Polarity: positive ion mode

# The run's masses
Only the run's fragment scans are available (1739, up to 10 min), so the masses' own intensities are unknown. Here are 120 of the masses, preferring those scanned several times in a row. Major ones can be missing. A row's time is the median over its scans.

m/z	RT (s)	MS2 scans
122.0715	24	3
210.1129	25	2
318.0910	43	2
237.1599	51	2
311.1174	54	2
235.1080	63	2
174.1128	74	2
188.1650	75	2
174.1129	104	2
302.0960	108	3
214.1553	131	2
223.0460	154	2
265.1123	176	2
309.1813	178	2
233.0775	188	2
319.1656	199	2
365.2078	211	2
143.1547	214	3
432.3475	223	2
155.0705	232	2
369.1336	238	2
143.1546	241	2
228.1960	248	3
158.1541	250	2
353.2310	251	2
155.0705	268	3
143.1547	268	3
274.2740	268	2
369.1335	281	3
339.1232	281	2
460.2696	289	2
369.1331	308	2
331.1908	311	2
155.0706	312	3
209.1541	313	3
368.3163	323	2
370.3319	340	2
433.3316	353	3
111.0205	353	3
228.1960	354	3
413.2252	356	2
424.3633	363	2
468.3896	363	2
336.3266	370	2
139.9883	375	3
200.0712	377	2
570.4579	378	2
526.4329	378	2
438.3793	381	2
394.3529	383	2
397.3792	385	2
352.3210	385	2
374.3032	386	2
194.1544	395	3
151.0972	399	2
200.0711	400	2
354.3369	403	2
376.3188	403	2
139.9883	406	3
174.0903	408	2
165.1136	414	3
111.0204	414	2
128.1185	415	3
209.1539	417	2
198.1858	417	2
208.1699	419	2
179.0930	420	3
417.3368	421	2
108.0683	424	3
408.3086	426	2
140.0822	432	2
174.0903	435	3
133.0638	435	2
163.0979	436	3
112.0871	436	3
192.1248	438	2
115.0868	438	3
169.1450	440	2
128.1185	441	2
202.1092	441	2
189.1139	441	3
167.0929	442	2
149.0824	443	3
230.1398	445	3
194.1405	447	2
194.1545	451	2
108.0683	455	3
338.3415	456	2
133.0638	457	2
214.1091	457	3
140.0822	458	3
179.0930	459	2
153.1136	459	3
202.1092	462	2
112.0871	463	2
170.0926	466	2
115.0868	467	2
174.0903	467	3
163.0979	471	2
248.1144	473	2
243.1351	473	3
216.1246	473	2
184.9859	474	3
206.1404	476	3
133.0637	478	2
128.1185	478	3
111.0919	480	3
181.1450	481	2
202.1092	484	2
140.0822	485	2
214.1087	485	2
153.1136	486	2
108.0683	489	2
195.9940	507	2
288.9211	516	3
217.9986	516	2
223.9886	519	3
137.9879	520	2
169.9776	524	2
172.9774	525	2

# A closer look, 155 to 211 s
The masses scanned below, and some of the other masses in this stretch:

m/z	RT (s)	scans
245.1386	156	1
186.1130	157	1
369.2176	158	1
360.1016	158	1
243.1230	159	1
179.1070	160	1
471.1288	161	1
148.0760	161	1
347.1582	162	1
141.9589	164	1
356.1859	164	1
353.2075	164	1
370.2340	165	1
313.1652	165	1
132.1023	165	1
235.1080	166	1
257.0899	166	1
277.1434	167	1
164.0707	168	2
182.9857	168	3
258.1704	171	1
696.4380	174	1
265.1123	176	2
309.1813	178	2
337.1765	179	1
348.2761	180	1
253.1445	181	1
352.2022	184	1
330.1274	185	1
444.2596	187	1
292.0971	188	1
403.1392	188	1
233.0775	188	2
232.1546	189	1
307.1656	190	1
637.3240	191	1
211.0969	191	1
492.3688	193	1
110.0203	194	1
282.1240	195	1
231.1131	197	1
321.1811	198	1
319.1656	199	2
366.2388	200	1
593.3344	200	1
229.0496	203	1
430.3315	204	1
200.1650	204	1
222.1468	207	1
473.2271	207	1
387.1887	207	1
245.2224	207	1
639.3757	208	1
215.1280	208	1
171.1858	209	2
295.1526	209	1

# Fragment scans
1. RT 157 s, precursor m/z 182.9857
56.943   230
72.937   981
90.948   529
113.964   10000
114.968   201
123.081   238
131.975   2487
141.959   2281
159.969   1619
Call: Likely inorganic or metal-containing ion. (p = 0.80)

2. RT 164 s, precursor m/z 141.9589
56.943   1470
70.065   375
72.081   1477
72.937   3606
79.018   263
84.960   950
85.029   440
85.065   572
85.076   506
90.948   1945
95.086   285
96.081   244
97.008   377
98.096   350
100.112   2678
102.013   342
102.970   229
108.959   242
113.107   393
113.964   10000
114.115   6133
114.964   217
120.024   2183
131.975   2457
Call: Likely inorganic or metal-containing ion. (p = 0.80)

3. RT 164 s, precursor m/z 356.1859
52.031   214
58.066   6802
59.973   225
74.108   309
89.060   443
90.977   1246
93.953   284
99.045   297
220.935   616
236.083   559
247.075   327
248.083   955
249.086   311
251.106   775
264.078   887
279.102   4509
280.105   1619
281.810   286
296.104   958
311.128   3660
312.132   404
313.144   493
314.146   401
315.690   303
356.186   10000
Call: C21H26NO4+; most likely C21H26NO4 as [M]+. No structure assigned. (p = 0.96). Likely class: Aporphines.
Peak assignments: 356.186 C21H26NO4+ precursor; 313.144 C19H21O4+ loss of C2H5N; 311.128 C19H19O4+ loss of C2H7N; 279.102 C18H15O3+; 251.106 C17H15O2+ loss of C4H11NO2; 99.045 C5H7O2+; 58.066 C3H8N+
Chance of each structure for C21H26NO4 [M]+: 21% Xanthoplanine, COc1cc2c(cc1O)CC1c3c(cc(OC)c(OC)c3-2)CC[N+]1(C)C; 16% Menisperine, COc1ccc2c(c1O)-c1c(OC)c(OC)cc3c1C(C2)[N+](C)(C)CC3; 6% COc1cc2c(cc1OC)-c1c(O)c(OC)cc3c1C(C2)[N+](C)(C)CC3; 6% N-Methylcorydine, COc1cc2c3c(c1O)-c1c(ccc(OC)c1OC)CC3[N+](C)(C)CC2; 3% COc1ccc2c(c1O)-c1c(OC)c(OC)cc3c1C(C2)C[N+](C)(C)C3; 48% none of these

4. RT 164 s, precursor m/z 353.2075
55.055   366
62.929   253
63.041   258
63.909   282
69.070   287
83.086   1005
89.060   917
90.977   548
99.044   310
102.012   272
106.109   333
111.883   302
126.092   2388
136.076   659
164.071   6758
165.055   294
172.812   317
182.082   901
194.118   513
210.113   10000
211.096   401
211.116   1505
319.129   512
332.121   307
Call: Formula candidates: C18H29N2O5+, score 0.53. Top candidate: [M+H]+ of C18H28N2O5. Under C18H29N2O5+: assigned ions: 211.096 C11H15O4+, 210.113 C11H16NO3+, 194.118 C11H16NO2+, 182.082 C9H12NO3+, 164.071 C9H10NO2+, 136.076 C8H10NO+, 126.092 C7H12NO+, 83.086 C6H11+. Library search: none.

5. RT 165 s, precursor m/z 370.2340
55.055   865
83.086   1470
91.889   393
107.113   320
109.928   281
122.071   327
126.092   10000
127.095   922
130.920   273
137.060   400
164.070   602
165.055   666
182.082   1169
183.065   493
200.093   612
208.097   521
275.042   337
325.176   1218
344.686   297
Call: Ion formula probably C18H32N3O5+. Another ion of the same compound would help confirm this. (p = 0.75).
Peak assignments: 325.176 C16H25N2O5+ loss of C2H7N; 208.097 C11H14NO3+ loss of C7H18N2O2; 200.093 C9H14NO4+ loss of C9H18N2O; 183.065 C9H11O4+ loss of C9H21N3O; 182.082 C9H12NO3+ loss of C9H20N2O2; 165.055 C9H9O3+; 164.070 C9H10NO2+; 137.060 C8H9O2+; 126.092 C7H12NO+; 83.086 C6H11+; 55.055 C4H7+

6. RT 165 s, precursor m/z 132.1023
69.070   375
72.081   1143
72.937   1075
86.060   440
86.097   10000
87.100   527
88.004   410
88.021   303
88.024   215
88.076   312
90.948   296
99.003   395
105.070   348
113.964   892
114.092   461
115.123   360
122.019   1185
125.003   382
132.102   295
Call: C6H14NO2+; most likely C6H13NO2 as [M+H]+. No structure assigned. (p = 0.97).
Peak assignments: 132.102 C6H14NO2+ precursor; 114.092 C6H12NO+ loss of H2O; 86.097 C5H12N+ loss of CH2O2; 86.060 C4H8NO+ loss of C2H6O; 72.081 C4H10N+ loss of C2H4O2
Chance of each structure for C6H13NO2 [M+H]+: 29% Leucine, CC(C)CC(N)C(=O)O; 12% Isoleucine, CCC(C)C(N)C(=O)O; 5% Norleucine, CCCCC(N)C(=O)O; 54% none of these

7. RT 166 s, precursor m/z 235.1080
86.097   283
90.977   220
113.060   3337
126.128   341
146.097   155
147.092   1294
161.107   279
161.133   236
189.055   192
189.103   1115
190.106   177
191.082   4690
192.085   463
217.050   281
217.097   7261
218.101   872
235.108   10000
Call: Tentatively 4-(2-hydroxyethyl)-6,7-dimethyl-1H-quinoxaline-2,3-dione, Cc1cc2[nH]c(=O)c(=O)n(CCO)c2cc1C (C12H14N2O3, [M+H]+). (p = 0.54).
Peak assignments: 235.108 C12H15N2O3+ precursor; 217.097 C12H13N2O2+ loss of H2O; 191.082 C10H11N2O2+ loss of C2H4O; 189.103 C11H13N2O+ loss of CH2O2; 147.092 C9H11N2+ loss of C3H4O3; 113.060 C6H9O2+ loss of C6H6N2O
Chance of each structure for C12H14N2O3 [M+H]+: 54% 4-(2-hydroxyethyl)-6,7-dimethyl-1H-quinoxaline-2,3-dione, Cc1cc2[nH]c(=O)c(=O)n(CCO)c2cc1C; 46% none of these

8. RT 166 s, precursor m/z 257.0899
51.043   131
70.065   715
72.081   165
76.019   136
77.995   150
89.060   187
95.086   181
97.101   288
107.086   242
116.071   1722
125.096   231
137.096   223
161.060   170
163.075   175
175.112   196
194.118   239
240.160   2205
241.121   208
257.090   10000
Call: Appears at about the same time as scan 7, and together they fit one molecule, C12H14N2O3, as [M+H]+ there and [M+Na]+ here. That would make the ion C12H14N2NaO3+.
Peak assignments: 257.090 C12H14N2NaO3+ precursor; 163.075 C10H11O2+ loss of C2H3N2NaO; 161.060 C10H9O2+ loss of C2H5N2NaO; 137.096 C9H13O+ loss of C3HN2NaO2; 125.096 C8H13O+ loss of C4HN2NaO2; 116.071 C5H10NO2+ loss of C7H4NNaO; 107.086 C8H11+ loss of C4H3N2NaO3; 95.086 C7H11+ loss of C5H3N2NaO3; 77.995 C2HNNaO+ loss of C10H13NO2; 72.081 C4H10N+ loss of C8H4NNaO3; 70.065 C4H8N+ loss of C8H6NNaO3

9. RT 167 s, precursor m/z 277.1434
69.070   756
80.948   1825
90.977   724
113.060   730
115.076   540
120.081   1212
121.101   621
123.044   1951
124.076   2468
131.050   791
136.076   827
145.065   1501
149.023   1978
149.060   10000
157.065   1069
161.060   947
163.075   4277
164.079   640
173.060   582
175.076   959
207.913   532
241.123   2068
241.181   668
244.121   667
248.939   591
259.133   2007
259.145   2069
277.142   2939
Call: Losses from the precursor: H2O to 259.133, 2 H2O to 241.123. Formula candidates: C16H21O4+, score 0.89. Under C16H21O4+: peaks explained: 259.133 C16H19O3+, 241.123 C16H17O2+, 175.076 C11H11O2+, 173.060 C11H9O2+, 163.075 C10H11O2+, 161.060 C10H9O2+, 157.065 C11H9O+, 149.060 C9H9O2+, 149.023 C8H5O3+, 145.065 C10H9O+, 131.050 C9H7O+, 123.044 C7H7O2+, 121.101 C9H13+, 115.076 C6H11O2+, 113.060 C6H9O2+, 69.070 C5H9+. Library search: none.

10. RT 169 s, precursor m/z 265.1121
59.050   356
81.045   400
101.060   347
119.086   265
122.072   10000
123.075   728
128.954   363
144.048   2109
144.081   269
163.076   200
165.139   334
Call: Ion formula C12H17N4OS+; adduct and structure open. (p = 1.00). Likely class: Diazines.
Peak assignments: 144.048 C6H10NOS+ loss of C6H7N3; 122.072 C6H8N3+ loss of C6H9NOS; 81.045 C4H5N2+ loss of C8H12N2OS

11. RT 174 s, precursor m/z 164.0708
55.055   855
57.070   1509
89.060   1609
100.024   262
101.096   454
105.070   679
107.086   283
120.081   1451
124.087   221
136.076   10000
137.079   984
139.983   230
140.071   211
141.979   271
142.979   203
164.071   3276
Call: Ion formula C9H10NO2+; adduct and structure open. (p = 0.95).
Peak assignments: 164.071 C9H10NO2+ precursor; 136.076 C8H10NO+ loss of CO; 120.081 C8H10N+ loss of CO2; 105.070 C8H9+ loss of CHNO2; 55.055 C4H7+ loss of C5H3NO2

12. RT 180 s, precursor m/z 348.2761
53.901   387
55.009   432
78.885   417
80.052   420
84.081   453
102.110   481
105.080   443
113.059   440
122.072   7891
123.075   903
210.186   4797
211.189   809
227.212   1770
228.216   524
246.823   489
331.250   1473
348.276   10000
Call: Ion formula probably C19H34N5O+. (p = 0.61).
Peak assignments: 348.276 C19H34N5O+ precursor; 331.250 C19H31N4O+ loss of NH3; 227.212 C13H27N2O+ loss of C6H7N3; 210.186 C13H24NO+ loss of C6H10N4; 122.072 C6H8N3+; 84.081 C5H10N+

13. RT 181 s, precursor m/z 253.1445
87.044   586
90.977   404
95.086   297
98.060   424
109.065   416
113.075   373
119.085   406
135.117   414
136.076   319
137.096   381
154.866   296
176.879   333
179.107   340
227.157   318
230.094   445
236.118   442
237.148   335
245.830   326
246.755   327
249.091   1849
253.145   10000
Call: Losses from the precursor: NH3 to 236.118. Fragments with one fitting formula: 137.096 C9H13O+, 135.117 C10H15+, 109.065 C7H9O+, 95.086 C7H11+, 87.044 C4H7O2+. No confident formula. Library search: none.

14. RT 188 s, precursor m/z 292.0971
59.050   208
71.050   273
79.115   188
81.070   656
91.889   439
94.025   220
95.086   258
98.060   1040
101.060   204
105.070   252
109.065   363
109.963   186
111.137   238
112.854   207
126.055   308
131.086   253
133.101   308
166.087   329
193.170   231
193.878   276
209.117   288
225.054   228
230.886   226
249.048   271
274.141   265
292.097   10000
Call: Fragments with one fitting formula: 166.087 C9H12NO2+, 126.055 C6H8NO2+, 109.065 C7H9O+, 105.070 C8H9+, 101.060 C5H9O2+, 98.060 C5H8NO+, 95.086 C7H11+, 81.070 C6H9+, 71.050 C4H7O+. No confident formula. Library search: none.

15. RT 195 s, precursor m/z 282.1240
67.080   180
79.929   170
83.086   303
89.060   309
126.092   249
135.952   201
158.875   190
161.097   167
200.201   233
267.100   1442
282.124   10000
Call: C16H16N3O2+; most likely C16H15N3O2 as [M+H]+. No structure assigned. (p = 0.85).
Peak assignments: 282.124 C16H16N3O2+ precursor; 267.100 C15H13N3O2+•; 161.097 C11H13O+ loss of C5H3N3O; 83.086 C6H11+ loss of C10H5N3O2
Chance of each structure for C16H15N3O2 [M+H]+: 20% 6-methoxy-N-(4-methoxyphenyl)-4-quinazolinamine, COc1ccc(Nc2ncnc3ccc(OC)cc23)cc1; 80% none of these

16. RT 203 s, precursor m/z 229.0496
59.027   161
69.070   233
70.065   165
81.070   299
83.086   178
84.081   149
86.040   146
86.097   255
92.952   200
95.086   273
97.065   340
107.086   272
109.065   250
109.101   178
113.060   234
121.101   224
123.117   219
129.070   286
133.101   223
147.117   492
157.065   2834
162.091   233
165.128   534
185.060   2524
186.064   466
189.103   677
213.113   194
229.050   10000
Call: C13H9O4+; most likely C13H8O4 as [M+H]+. No structure assigned. (p = 0.83).
Peak assignments: 229.050 C13H9O4+ precursor; 185.060 C12H9O2+ loss of CO2; 157.065 C11H9O+ loss of C2O3; 129.070 C10H9+ loss of C3O4
Chance of each structure for C13H8O4 [M+H]+: 26% Urolithin, O=c1oc2cc(O)ccc2c2ccc(O)cc12; 6% 4-methylpyrano[2,3-f]chromene-2,10-dione, Cc1cc(=O)oc2c1ccc1occc(=O)c12; 4% 10-methylpyrano[2,3-f]chromene-4,8-dione, Cc1cc(=O)oc2ccc3c(=O)ccoc3c12; 64% none of these

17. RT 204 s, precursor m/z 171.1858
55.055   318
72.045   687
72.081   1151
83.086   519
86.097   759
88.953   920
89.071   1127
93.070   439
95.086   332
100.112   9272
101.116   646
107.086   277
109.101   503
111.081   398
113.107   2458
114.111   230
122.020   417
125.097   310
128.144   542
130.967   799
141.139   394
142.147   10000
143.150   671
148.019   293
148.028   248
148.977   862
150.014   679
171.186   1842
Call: C10H23N2+; most likely C10H22N2 as [M+H]+. No structure assigned. (p = 0.88).
Peak assignments: 171.186 C10H23N2+ precursor; 128.144 C8H18N+ loss of C2H5N; 113.107 C6H13N2+ loss of C4H10; 100.112 C6H14N+ loss of C4H9N; 93.070 C7H9+; 86.097 C5H12N+ loss of C5H11N; 83.086 C6H11+ loss of C4H12N2; 72.081 C4H10N+ loss of C6H13N
Chance of each structure for C10H22N2 [M+H]+: 15% N,N,N',N'-tetraethylethene-1,2-diamine, CCN(C=CN(CC)CC)CC; 85% none of these

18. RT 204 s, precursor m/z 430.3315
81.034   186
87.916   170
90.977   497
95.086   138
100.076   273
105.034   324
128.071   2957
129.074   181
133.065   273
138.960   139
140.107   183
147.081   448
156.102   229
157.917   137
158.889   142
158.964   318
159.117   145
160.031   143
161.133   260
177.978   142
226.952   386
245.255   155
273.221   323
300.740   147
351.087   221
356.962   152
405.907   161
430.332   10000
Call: Ion formula probably C27H44NO3+. (p = 0.71).
Peak assignments: 430.332 C27H44NO3+ precursor; 273.221 C19H29O+ loss of C8H15NO2; 161.133 C12H17+; 159.117 C12H15+; 156.102 C8H14NO2+; 147.081 C10H11O+; 140.107 C8H14NO+; 133.065 C9H9O+; 128.071 C6H10NO2+; 105.034 C7H5O+; 100.076 C5H10NO+; 95.086 C7H11+; 81.034 C5H5O+

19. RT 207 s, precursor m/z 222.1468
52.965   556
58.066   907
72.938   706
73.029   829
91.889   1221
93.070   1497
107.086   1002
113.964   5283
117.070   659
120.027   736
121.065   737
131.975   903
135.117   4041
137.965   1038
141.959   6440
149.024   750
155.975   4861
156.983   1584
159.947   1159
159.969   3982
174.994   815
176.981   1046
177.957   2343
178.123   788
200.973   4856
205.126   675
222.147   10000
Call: Ion formula C11H21NNaO2+; adduct and structure open. Another ion of the same compound would help confirm this. Some main peaks are unassigned, so the spectrum may be mixed.

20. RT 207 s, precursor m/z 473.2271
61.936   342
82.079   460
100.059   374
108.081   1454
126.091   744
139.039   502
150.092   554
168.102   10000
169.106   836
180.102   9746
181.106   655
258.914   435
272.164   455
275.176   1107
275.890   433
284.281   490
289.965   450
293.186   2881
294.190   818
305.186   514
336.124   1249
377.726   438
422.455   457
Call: Fragments with one fitting formula: 168.102 C9H14NO2+, 150.092 C9H12NO+, 139.039 C7H7O3+, 126.091 C7H12NO+, 108.081 C7H10N+. No confident formula. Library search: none.

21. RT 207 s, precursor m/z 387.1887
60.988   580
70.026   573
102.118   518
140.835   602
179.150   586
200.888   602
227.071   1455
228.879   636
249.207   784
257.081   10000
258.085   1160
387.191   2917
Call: Ion formula probably C19H28N2NaO5+. This scan alone may not settle the call. (p = 0.67).
Peak assignments: 387.191 C19H28N2NaO5+ precursor; 70.026 CH5NNaO+

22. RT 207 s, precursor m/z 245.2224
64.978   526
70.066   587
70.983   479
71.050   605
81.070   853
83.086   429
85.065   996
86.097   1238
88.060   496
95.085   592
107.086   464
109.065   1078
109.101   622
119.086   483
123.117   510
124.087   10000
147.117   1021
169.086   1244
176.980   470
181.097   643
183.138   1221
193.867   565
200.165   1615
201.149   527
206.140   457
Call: Losses from the precursor: C2H7N to 200.165. Fragments with one fitting formula: 123.117 C9H15+, 109.101 C8H13+, 95.085 C7H11+, 86.097 C5H12N+, 85.065 C5H9O+, 81.070 C6H9+, 71.050 C4H7O+, 70.066 C4H8N+. No confident formula. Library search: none.

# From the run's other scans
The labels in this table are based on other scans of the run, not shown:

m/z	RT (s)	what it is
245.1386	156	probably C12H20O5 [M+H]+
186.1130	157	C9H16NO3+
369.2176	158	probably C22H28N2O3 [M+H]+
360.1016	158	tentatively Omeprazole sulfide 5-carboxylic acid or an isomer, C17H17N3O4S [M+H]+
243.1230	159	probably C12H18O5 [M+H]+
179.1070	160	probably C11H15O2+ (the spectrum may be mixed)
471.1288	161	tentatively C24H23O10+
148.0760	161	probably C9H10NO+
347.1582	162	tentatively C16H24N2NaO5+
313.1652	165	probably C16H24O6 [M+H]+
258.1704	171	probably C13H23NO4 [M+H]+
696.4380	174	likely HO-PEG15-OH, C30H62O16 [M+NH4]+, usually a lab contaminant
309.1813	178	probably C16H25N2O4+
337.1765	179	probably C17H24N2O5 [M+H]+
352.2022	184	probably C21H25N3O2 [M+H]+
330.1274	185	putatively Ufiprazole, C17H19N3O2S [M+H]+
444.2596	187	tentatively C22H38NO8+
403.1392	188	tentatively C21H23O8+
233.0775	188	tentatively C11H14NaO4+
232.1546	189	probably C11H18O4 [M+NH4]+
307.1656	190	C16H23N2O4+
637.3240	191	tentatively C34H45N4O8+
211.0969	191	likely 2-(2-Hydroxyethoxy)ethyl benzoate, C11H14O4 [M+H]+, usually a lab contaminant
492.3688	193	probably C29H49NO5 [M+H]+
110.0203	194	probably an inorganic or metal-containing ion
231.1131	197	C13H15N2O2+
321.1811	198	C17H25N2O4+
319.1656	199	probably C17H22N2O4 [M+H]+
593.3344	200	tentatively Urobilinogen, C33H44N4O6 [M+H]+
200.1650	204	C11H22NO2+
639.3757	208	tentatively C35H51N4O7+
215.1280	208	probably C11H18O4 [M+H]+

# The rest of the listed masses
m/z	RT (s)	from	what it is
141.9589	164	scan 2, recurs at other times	probably an inorganic or metal-containing ion (perhaps background, or a peak's tail)
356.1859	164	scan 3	probably C21H26NO4 [M]+
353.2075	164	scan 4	no label
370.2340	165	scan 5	tentatively C18H32N3O5+
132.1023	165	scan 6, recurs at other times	probably C6H13NO2 [M+H]+ (perhaps background, or a peak's tail)
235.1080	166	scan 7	tentatively 4-(2-hydroxyethyl)-6,7-dimethyl-1H-quinoxaline-2,3-dione, C12H14N2O3 [M+H]+
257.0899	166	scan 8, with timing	probably [M+Na]+ of the molecule that gives 235.1080 (C12H14N2O3)
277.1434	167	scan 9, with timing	probably [M+H-2H2O]+ of the molecule that gives 313.1652 (C16H24O6)
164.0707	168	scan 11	C9H10NO2+
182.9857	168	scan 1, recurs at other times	probably an inorganic or metal-containing ion (perhaps background, or a peak's tail)
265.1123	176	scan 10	C12H17N4OS+
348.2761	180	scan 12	tentatively C19H34N5O+
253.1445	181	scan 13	no label
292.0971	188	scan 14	no label
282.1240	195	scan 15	probably C16H15N3O2 [M+H]+
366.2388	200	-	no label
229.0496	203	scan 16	probably C13H8O4 [M+H]+
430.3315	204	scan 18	tentatively C27H44NO3+
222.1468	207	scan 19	probably C11H21NNaO2+ (the spectrum may be mixed)
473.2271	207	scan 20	no label
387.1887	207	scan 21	tentatively C19H28N2NaO5+
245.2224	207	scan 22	no label
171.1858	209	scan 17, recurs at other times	probably C10H22N2 [M+H]+ (perhaps background, or a peak's tail)
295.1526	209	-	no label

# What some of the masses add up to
- At 165 s, 2 masses probably come from one molecule, C16H24O6: 313.1652 [M+H]+ and 277.1434 [M+H-2H2O]+.
- At 166 s, 2 masses probably come from one molecule, tentatively 4-(2-hydroxyethyl)-6,7-dimethyl-1H-quinoxaline-2,3-dione (C12H14N2O3): 235.1080 [M+H]+ and 257.0899 [M+Na]+.